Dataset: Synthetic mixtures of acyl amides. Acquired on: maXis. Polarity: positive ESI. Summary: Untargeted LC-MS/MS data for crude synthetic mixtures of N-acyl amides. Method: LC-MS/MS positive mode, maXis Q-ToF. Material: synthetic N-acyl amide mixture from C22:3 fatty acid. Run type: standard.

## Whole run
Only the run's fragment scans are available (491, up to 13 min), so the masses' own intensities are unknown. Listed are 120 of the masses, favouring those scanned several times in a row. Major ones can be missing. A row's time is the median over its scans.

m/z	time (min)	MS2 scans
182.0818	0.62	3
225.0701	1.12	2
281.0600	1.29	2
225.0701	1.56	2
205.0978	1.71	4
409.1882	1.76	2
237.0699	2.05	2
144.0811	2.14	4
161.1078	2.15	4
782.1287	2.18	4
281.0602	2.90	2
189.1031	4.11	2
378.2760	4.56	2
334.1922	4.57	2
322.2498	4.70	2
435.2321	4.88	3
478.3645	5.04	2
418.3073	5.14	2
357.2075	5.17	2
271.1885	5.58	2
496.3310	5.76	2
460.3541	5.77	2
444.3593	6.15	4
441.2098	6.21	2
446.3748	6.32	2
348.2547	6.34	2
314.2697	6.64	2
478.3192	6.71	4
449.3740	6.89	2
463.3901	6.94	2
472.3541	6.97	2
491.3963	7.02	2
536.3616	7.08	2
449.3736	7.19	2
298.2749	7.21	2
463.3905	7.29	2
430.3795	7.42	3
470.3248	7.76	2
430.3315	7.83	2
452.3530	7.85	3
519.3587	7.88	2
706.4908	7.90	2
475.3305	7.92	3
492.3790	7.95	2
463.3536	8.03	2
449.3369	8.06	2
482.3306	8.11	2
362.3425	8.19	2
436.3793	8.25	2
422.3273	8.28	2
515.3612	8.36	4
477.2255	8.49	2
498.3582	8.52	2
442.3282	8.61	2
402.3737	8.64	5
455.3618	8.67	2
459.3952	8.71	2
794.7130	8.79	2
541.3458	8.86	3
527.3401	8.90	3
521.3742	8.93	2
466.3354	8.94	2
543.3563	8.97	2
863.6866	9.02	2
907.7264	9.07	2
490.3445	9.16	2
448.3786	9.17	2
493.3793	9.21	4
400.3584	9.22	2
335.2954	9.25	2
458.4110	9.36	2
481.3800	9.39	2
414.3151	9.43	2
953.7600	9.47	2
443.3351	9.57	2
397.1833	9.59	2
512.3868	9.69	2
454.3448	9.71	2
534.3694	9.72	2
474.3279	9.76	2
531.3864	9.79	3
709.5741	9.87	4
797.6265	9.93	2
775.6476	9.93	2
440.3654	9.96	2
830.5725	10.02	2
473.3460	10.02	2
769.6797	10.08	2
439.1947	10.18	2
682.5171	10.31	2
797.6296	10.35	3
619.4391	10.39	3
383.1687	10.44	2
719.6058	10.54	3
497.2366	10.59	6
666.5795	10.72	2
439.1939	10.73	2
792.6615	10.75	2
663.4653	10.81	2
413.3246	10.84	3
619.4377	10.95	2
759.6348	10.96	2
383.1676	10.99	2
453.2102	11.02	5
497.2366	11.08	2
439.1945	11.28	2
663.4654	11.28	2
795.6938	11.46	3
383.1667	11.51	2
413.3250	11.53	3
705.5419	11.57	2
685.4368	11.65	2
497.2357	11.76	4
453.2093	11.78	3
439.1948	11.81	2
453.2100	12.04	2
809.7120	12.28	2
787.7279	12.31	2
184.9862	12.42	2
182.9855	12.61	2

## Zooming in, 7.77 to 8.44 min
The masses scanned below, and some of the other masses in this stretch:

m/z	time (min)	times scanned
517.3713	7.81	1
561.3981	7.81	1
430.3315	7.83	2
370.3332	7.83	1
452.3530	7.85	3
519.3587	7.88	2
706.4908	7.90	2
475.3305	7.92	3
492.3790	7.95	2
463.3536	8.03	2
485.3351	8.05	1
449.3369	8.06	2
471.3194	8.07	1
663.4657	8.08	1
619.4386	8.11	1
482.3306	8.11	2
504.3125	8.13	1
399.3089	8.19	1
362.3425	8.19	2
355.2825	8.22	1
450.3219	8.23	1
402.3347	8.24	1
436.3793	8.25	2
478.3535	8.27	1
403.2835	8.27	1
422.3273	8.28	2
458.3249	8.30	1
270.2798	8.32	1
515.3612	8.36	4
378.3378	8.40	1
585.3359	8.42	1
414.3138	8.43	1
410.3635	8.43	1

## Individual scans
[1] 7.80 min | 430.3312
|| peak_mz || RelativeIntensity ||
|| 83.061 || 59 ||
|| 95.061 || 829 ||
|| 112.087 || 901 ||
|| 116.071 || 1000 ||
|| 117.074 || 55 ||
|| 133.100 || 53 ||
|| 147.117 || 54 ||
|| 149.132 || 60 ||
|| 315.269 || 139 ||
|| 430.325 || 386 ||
Low-mass fragments fit 149.132 C11H17+, 147.117 C11H15+, 116.071 C5H10NO2+, 112.087 C5H10N3+, 95.061 C5H7N2+, 83.061 C4H7N2+.

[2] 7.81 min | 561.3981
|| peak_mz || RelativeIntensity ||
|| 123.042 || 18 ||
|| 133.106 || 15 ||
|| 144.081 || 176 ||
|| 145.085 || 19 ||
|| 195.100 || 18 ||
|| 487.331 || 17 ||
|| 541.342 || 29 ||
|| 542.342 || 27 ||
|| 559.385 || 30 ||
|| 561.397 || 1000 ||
No annotation.

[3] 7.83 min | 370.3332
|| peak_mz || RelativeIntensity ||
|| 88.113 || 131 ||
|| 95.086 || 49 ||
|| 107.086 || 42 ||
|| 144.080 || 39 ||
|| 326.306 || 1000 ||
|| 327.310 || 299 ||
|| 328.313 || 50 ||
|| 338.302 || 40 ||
Ion formula probably C22H44NO3+.
Fragment ions: 88.113: C5H14N+; 95.086: C7H11+; 107.086: C8H11+; 326.306: C20H40NO2+ (loss of C2H4O)

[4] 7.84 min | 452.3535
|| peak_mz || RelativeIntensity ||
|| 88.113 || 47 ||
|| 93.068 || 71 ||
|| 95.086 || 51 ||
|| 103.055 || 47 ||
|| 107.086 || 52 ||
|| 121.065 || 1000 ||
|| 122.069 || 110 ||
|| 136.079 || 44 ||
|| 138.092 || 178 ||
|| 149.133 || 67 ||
C30H45NO2, [M+H]+: FA 22:4 amide of tyramine or an isomer (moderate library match). (N-acyl amide).
Fragment ions: 95.086: C7H11+; 103.055: C8H7+; 107.086: C8H11+; 121.065: C8H9O+; 138.092: C8H12NO+; 149.133: C11H17+

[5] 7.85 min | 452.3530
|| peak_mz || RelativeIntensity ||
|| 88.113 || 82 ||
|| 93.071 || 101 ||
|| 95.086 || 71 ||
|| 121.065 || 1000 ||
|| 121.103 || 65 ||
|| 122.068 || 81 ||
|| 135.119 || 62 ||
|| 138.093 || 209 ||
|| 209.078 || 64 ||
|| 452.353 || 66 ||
Low-mass fragments fit 121.065 C8H9O+, 95.086 C7H11+, 93.071 C7H9+, 88.113 C5H14N+.

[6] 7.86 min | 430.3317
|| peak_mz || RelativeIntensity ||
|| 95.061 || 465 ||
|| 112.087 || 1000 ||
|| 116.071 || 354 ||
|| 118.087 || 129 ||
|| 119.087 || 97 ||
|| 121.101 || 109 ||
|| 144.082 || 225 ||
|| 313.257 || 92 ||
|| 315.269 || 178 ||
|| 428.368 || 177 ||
Low-mass fragments fit 121.101 C9H13+, 118.087 C5H12NO2+, 116.071 C5H10NO2+, 95.061 C5H7N2+.

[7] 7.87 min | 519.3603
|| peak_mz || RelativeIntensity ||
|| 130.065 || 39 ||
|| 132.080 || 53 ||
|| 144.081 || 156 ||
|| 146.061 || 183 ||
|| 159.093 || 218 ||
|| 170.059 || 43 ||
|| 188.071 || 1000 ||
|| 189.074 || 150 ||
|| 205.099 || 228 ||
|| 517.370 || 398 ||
Likely formula C33H46N2O3 ([M+H]+, ion C33H47N2O3+). Likely class: Carboxylic acids and derivatives.
Fragment ions: 132.080: C9H10N+; 146.061: C9H8NO+; 159.093: C10H11N2+; 188.071: C11H10NO2+; 205.099: C11H13N2O2+

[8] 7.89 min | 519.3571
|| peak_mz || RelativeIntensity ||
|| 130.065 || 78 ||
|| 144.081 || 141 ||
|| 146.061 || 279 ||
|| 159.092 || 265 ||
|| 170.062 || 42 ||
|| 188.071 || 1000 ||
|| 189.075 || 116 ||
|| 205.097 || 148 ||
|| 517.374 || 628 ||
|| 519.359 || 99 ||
Likely formula C33H46N2O3 ([M+H]+, ion C33H47N2O3+). Likely class: Carboxylic acids and derivatives.
Fragment ions: 130.065: C9H8N+; 146.061: C9H8NO+; 159.092: C10H11N2+; 188.071: C11H10NO2+; 205.097: C11H13N2O2+; 519.359: C33H47N2O3+ precursor

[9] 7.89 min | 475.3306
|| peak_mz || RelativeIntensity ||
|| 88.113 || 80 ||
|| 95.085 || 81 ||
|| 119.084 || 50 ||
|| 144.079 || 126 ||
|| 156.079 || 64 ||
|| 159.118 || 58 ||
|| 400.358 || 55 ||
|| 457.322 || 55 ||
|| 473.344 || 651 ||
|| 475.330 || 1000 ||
Low-mass fragments fit 159.118 C12H15+, 95.085 C7H11+, 88.113 C5H14N+.

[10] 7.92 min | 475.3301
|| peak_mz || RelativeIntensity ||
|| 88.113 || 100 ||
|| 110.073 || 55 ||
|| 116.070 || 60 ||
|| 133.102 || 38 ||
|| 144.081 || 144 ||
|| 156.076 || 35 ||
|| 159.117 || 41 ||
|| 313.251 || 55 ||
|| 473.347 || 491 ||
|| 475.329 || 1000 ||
Low-mass fragments fit 159.117 C12H15+, 133.102 C10H13+.

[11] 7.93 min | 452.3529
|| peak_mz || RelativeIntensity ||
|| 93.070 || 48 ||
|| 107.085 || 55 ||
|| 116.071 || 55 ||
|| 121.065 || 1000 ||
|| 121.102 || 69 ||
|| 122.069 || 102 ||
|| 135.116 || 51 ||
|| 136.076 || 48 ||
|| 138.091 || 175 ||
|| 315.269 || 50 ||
FA 22:4 amide of tyramine, C30H45NO2, [M+H]+ (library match). Class: N-acyl amide.
Fragment ions: 93.070: C7H9+; 107.085: C8H11+; 121.065: C8H9O+; 121.102: C9H13+; 135.116: C10H15+; 136.076: C8H10NO+; 138.091: C8H12NO+; 315.269: C22H35O+

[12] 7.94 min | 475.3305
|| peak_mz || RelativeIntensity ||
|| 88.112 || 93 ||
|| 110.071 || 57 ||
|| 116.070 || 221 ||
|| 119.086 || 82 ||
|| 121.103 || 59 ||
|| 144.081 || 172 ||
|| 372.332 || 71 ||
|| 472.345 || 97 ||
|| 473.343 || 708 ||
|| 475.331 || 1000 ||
Low-mass fragments fit 119.086 C9H11+, 116.070 C5H10NO2+, 110.071 C5H8N3+, 88.112 C5H14N+.

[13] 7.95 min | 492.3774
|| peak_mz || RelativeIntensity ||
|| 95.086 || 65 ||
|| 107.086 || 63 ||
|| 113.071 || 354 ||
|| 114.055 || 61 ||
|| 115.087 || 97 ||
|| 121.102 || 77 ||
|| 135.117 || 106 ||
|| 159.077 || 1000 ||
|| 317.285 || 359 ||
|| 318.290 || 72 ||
Likely formula C28H49N3O4 ([M+H]+, ion C28H50N3O4+). Likely class: Carboxylic acids and derivatives.
Fragment ions: 95.086: C7H11+; 107.086: C8H11+; 113.071: C5H9N2O+; 114.055: C5H8NO2+; 115.087: C5H11N2O+; 121.102: C9H13+; 135.117: C10H15+; 159.077: C6H11N2O3+; 317.285: C22H37O+

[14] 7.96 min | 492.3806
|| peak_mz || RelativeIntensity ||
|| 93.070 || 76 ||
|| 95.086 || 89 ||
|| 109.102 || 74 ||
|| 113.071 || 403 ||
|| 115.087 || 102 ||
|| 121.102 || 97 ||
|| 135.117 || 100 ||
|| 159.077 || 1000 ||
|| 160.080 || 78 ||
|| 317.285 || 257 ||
Likely formula C28H49N3O4 ([M+H]+, ion C28H50N3O4+). Likely class: Carboxylic acids and derivatives.
Fragment ions: 93.070: C7H9+; 95.086: C7H11+; 109.102: C8H13+; 113.071: C5H9N2O+; 115.087: C5H11N2O+; 121.102: C9H13+; 135.117: C10H15+; 159.077: C6H11N2O3+; 317.285: C22H37O+

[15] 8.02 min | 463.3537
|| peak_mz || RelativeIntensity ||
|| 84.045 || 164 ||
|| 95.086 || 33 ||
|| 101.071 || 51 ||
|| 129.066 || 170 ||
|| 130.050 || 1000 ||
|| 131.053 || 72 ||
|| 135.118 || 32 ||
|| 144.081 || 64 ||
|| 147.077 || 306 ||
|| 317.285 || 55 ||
Likely formula C27H46N2O4 ([M+H]+, ion C27H47N2O4+). Likely class: Carboxylic acids and derivatives.
Fragment ions: 84.045: C4H6NO+; 101.071: C4H9N2O+; 129.066: C5H9N2O2+; 130.050: C5H8NO3+; 147.077: C5H11N2O3+; 317.285: C22H37O+

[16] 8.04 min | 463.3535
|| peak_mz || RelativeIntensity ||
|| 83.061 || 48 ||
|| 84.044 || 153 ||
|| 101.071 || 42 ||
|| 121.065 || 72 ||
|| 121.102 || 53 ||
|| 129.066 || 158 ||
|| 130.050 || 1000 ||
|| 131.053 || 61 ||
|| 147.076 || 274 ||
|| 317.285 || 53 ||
Likely formula C27H46N2O4 ([M+H]+, ion C27H47N2O4+). Likely class: Carboxylic acids and derivatives.
Fragment ions: 83.061: C4H7N2+; 84.044: C4H6NO+; 101.071: C4H9N2O+; 121.065: C8H9O+; 121.102: C9H13+; 129.066: C5H9N2O2+; 130.050: C5H8NO3+; 147.076: C5H11N2O3+; 317.285: C22H37O+

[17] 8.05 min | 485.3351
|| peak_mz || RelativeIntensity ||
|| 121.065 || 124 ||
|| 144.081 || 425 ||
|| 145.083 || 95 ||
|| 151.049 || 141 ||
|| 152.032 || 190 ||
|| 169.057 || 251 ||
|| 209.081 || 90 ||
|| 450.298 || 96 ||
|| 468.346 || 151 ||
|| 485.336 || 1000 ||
Elutes with scan 15, and the two masses fit one molecule, C27H46N2O4, as [M+H]+ there and [M+Na]+ here. That would make the ion C27H46N2NaO4+.
Fragment ions: 121.065: C8H9O+; 151.049: C5H8N2NaO2+; 152.032: C5H7NNaO3+; 209.081: C11H13O4+; 485.336: C27H46N2NaO4+ precursor

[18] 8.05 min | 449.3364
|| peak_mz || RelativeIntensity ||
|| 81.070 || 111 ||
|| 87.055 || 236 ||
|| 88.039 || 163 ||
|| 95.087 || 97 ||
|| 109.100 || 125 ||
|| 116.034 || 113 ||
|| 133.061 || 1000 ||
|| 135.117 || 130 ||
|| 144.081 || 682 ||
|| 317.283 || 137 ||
Likely formula C26H44N2O4 ([M+H]+, ion C26H45N2O4+). Likely class: Carboxylic acids and derivatives.
Fragment ions: 81.070: C6H9+; 87.055: C3H7N2O+; 88.039: C3H6NO2+; 95.087: C7H11+; 116.034: C4H6NO3+; 133.061: C4H9N2O3+; 135.117: C10H15+; 317.283: C22H37O+

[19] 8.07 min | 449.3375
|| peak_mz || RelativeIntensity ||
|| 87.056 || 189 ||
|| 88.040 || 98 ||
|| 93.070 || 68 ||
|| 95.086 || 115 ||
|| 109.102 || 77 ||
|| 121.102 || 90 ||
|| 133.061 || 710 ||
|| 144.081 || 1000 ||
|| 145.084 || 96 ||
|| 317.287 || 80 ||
Likely formula C26H44N2O4 ([M+H]+, ion C26H45N2O4+). Likely class: Carboxylic acids and derivatives.
Fragment ions: 87.056: C3H7N2O+; 88.040: C3H6NO2+; 93.070: C7H9+; 95.086: C7H11+; 109.102: C8H13+; 121.102: C9H13+; 133.061: C4H9N2O3+

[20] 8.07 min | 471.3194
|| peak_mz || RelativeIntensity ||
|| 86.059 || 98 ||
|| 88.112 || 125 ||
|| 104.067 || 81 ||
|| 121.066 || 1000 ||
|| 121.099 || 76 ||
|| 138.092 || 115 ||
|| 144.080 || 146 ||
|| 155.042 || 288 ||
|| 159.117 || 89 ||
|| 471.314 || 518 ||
Comes out with scan 18, and together they fit one molecule, C26H44N2O4, as [M+H]+ there and [M+Na]+ here. From this scan alone: Low-mass fragments fit 159.117 C12H15+, 138.092 C8H12NO+, 121.066 C8H9O+, 88.112 C5H14N+. Ranked ion formulas (unconfirmed): C23H43N4O6+ 0.31.

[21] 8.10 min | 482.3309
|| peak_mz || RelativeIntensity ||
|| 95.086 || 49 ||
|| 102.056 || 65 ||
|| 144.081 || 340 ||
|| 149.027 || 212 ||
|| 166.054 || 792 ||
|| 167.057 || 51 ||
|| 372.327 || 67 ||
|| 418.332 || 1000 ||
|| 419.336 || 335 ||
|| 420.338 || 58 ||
Likely formula C27H47NO4S ([M+H]+, ion C27H48NO4S+). Likely class: Carboxylic acids and derivatives.
Fragment ions: 95.086: C7H11+; 149.027: C5H9O3S+; 166.054: C5H12NO3S+; 372.327: C25H42NO+; 418.332: C26H44NO3+ (loss of CH4OS)

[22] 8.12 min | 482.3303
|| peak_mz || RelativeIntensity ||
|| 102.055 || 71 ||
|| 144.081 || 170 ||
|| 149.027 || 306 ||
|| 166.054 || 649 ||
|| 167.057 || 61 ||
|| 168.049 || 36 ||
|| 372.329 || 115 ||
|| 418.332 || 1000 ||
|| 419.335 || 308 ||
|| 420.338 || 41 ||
Likely formula C27H47NO4S ([M+H]+, ion C27H48NO4S+). Likely class: Carboxylic acids and derivatives.
Fragment ions: 102.055: C4H8NO2+; 149.027: C5H9O3S+; 166.054: C5H12NO3S+; 418.332: C26H44NO3+ (loss of CH4OS)

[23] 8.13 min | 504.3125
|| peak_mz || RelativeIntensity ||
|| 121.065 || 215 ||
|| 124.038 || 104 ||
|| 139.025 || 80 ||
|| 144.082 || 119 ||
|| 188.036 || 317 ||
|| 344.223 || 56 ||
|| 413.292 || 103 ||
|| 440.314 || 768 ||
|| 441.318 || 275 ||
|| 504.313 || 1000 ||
Appears at about the same time as scan 21, and together they fit one molecule, C27H47NO4S, as [M+H]+ there and [M+Na]+ here. So this ion is probably C27H47NNaO4S+.
Fragment ions: 121.065: C8H9O+; 124.038: C4H7NNaO2+; 188.036: C5H11NNaO3S+; 344.223: C16H35NNaO3S+; 413.292: C24H40NNaO3+•; 440.314: C26H43NNaO3+ (loss of CH4OS); 504.313: C27H47NNaO4S+ precursor

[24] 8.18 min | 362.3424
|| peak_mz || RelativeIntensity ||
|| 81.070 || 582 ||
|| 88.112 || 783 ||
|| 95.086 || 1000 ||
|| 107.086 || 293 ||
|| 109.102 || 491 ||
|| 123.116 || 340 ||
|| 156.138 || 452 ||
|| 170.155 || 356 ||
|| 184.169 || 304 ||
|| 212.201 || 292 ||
Level 3: related to *NCCCCC with * = one 20:3 acyl chain, with -CH2 (-14.0157 Da). 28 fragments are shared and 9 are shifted. Likely C24H43NO, observed as [M+H]+. Most simply one CH2 fewer (demethylated form or lower homolog), position undetermined.
Fragment ions: 81.070: C6H9+; 88.112: C5H14N+; 95.086: C7H11+; 107.086: C8H11+; 109.102: C8H13+; 156.138: C9H18NO+; 170.155: C10H20NO+; 184.169: C11H22NO+; 212.201: C13H26NO+

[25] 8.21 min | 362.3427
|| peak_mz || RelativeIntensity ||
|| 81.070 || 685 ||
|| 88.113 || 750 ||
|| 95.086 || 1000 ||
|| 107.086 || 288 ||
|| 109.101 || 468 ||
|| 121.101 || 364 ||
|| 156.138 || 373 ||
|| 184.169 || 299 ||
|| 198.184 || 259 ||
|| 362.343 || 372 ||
Likely formula C24H43NO ([M+H]+, ion C24H44NO+).
Candidates for C24H43NO [M+H]+, with the chance of each: CCC=CCC=CCC=CCCCCCCCCC(=O)NCCCCC (in silico) 0.14; other 0.86
Fragment ions: 81.070: C6H9+; 88.113: C5H14N+; 95.086: C7H11+; 107.086: C8H11+; 109.101: C8H13+; 121.101: C9H13+; 156.138: C9H18NO+; 184.169: C11H22NO+; 362.343: C24H44NO+ precursor

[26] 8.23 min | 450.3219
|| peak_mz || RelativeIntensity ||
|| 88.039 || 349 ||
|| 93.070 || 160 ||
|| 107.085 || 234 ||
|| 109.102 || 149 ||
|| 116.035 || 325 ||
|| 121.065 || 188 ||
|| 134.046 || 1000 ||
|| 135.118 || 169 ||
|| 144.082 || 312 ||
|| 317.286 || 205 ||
[M+H]+ of FA 22:3 amide of aspartic acid, C26H43NO5; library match, given at the level the spectrum supports. Compound class: N-acyl amide.
Fragment ions: 88.039: C3H6NO2+; 93.070: C7H9+; 107.085: C8H11+; 109.102: C8H13+; 116.035: C4H6NO3+; 121.065: C8H9O+; 134.046: C4H8NO4+; 135.118: C10H15+; 317.286: C22H37O+

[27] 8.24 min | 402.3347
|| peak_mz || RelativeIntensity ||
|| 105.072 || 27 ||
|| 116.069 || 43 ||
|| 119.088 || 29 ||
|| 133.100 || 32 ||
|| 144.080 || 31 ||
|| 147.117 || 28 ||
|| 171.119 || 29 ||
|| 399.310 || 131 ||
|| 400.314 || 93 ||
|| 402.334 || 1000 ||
Ion formula probably C24H45NNaO2+. This ion alone may not settle the call.

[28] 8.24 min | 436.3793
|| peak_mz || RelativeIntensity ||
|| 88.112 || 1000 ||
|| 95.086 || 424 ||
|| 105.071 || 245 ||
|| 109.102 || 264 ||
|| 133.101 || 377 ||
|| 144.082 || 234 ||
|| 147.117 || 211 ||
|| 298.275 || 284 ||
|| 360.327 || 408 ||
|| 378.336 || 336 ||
The ion is C27H50NO3+.
Fragment ions: 88.112: C5H14N+; 95.086: C7H11+; 105.071: C8H9+; 109.102: C8H13+; 133.101: C10H13+; 147.117: C11H15+; 298.275: C18H36NO2+; 360.327: C24H42NO+ (loss of C3H8O2); 378.336: C24H44NO2+ (loss of C3H6O)

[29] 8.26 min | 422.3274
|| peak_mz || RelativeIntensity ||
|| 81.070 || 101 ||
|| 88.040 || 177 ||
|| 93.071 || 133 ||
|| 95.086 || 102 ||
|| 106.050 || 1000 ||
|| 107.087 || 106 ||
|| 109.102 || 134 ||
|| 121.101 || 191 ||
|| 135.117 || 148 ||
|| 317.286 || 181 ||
The ion is C25H44NO4+. Likely class: Carboxylic acids and derivatives.
Fragment ions: 81.070: C6H9+; 88.040: C3H6NO2+; 93.071: C7H9+; 95.086: C7H11+; 106.050: C3H8NO3+; 107.087: C8H11+; 109.102: C8H13+; 121.101: C9H13+; 135.117: C10H15+; 317.286: C22H37O+

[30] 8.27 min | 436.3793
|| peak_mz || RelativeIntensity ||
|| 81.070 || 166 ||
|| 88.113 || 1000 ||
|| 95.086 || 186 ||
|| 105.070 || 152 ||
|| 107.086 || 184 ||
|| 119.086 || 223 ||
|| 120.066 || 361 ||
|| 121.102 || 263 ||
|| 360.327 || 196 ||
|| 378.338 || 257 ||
The ion is C27H50NO3+.
Fragment ions: 81.070: C6H9+; 88.113: C5H14N+; 95.086: C7H11+; 105.070: C8H9+; 107.086: C8H11+; 119.086: C9H11+; 120.066: C4H10NO3+; 121.102: C9H13+; 360.327: C24H42NO+ (loss of C3H8O2); 378.338: C24H44NO2+ (loss of C3H6O)

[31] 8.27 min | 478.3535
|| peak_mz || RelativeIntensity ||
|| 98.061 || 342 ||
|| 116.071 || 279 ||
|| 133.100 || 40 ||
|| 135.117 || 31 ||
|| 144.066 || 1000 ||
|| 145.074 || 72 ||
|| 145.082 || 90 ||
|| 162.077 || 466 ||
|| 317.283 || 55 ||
[M+H]+ of FA 22:3 amide of aminoadipate, C28H47NO5; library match, given at the level the spectrum supports. The chain is known only by its carbons and double bonds. Belongs to N-acyl amide.
Fragment ions: 98.061: C5H8NO+; 116.071: C5H10NO2+; 135.117: C10H15+; 162.077: C6H12NO4+; 317.283: C22H37O+

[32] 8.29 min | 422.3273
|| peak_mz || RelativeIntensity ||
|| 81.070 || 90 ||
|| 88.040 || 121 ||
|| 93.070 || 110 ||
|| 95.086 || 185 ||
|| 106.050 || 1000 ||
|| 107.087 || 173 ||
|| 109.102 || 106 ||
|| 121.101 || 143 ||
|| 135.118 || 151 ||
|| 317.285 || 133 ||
The ion is C25H44NO4+. Likely class: Carboxylic acids and derivatives.
Fragment ions: 81.070: C6H9+; 88.040: C3H6NO2+; 93.070: C7H9+; 95.086: C7H11+; 106.050: C3H8NO3+; 107.087: C8H11+; 109.102: C8H13+; 121.101: C9H13+; 135.118: C10H15+; 317.285: C22H37O+

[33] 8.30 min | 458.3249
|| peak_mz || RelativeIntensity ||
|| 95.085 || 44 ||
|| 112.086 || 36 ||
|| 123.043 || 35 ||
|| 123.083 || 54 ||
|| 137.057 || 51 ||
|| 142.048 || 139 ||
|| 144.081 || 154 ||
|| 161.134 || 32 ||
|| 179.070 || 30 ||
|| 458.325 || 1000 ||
Low-mass fragments fit 161.134 C12H17+.

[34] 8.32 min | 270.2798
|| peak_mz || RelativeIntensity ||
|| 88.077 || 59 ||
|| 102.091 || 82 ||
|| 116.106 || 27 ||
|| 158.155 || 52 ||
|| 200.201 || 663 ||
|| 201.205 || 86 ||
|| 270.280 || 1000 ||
Likely formula C17H35NO ([M+H]+, ion C17H36NO+). Likely class: Fatty Acyls.
Fragment ions: 88.077: C4H10NO+; 102.091: C5H12NO+; 158.155: C9H20NO+; 200.201: C12H26NO+ (loss of C5H10); 270.280: C17H36NO+ precursor

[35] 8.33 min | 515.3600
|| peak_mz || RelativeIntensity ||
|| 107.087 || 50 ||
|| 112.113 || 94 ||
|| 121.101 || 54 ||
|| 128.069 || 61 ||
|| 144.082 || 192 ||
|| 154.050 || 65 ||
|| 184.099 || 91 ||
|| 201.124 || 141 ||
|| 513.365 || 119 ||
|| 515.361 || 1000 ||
Ion formula probably C32H48N2NaO2+. This scan alone may not settle the call.
Fragment ions: 107.087: C8H11+; 112.113: C7H14N+; 121.101: C9H13+; 128.069: C4H11NNaO2+; 154.050: C8H7N2Na+•; 184.099: C12H12N2+•; 515.361: C32H48N2NaO2+ precursor

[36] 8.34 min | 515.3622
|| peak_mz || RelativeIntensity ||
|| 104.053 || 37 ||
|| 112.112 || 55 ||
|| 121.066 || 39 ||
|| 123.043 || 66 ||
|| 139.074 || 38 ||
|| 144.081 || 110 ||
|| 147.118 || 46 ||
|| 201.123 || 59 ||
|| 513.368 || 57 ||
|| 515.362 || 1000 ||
Ion formula probably C32H48N2NaO2+. This scan alone may not settle the call.
Fragment ions: 112.112: C7H14N+; 121.066: C8H9O+; 123.043: C5H8NaO2+; 139.074: C6H12NaO2+; 147.118: C11H15+; 515.362: C32H48N2NaO2+ precursor

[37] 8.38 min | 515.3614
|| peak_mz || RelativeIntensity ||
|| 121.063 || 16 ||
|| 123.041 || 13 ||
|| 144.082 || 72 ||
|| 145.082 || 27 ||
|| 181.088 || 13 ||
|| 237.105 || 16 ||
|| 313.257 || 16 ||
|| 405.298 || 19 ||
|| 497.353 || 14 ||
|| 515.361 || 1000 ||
Ion formula probably C32H48N2NaO2+. This scan alone may not settle the call.

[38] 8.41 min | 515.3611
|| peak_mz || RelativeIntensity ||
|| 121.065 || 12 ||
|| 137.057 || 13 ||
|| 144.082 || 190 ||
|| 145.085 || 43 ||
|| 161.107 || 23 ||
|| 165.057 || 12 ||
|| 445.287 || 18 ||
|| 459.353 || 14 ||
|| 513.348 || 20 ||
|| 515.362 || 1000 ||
Likely formula C32H48N2O2 ([M+Na]+, ion C32H48N2NaO2+).
Candidates for C32H48N2O2 [M+Na]+, with the chance of each: CCCCCc1oc(CCCCCCCCCCC(=O)NCCc2c[nH]c3ccccc23)c(C)c1C (in silico) 0.11; other 0.89
Fragment ions: 121.065: C8H9O+; 137.057: C6H10NaO2+; 161.107: C10H13N2+; 515.362: C32H48N2NaO2+ precursor

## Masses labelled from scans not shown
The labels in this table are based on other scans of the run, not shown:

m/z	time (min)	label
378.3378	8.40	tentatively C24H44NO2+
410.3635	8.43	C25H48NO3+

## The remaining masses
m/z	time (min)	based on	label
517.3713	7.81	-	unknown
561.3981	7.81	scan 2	unknown
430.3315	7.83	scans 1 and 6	unknown
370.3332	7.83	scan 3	tentatively C22H44NO3+
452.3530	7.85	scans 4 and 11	putatively FA 22:4 amide of tyramine, C30H45NO2 [M+H]+
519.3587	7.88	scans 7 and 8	probably C33H46N2O3 [M+H]+
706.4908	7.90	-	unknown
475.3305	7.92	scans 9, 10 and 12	unknown
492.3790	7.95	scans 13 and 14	probably C28H49N3O4 [M+H]+
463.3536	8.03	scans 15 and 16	probably C27H46N2O4 [M+H]+
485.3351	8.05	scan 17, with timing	probably [M+Na]+ of the molecule that gives 463.3536 (C27H46N2O4)
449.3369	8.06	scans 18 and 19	probably C26H44N2O4 [M+H]+
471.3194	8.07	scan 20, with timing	probably [M+Na]+ of the molecule that gives 449.3369 (C26H44N2O4)
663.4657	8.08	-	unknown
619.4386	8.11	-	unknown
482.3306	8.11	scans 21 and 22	probably C27H47NO4S [M+H]+
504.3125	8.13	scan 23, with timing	probably [M+Na]+ of the molecule that gives 482.3306 (C27H47NO4S)
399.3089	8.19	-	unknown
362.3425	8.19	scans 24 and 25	probably C24H43NO [M+H]+
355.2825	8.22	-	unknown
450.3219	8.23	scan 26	putatively FA 22:3 amide of aspartic acid, C26H43NO5 [M+H]+
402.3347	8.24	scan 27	tentatively C24H45NNaO2+
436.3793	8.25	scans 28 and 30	C27H50NO3+
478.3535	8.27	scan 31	putatively FA 22:3 amide of aminoadipate, C28H47NO5 [M+H]+
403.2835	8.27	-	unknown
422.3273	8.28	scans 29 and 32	C25H44NO4+
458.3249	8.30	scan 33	unknown
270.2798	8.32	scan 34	probably C17H35NO [M+H]+
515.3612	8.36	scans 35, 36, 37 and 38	probably C32H48N2O2 [M+Na]+
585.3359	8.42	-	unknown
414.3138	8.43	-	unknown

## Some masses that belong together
- At 8.03 min, 2 masses probably come from one molecule, C27H46N2O4: 463.3536 [M+H]+ and 485.3351 [M+Na]+.
- At 8.06 min, 2 masses probably come from one molecule, C26H44N2O4: 449.3369 [M+H]+ and 471.3194 [M+Na]+.
- At 8.11 min, 2 masses probably come from one molecule, C27H47NO4S: 482.3306 [M+H]+ and 504.3125 [M+Na]+.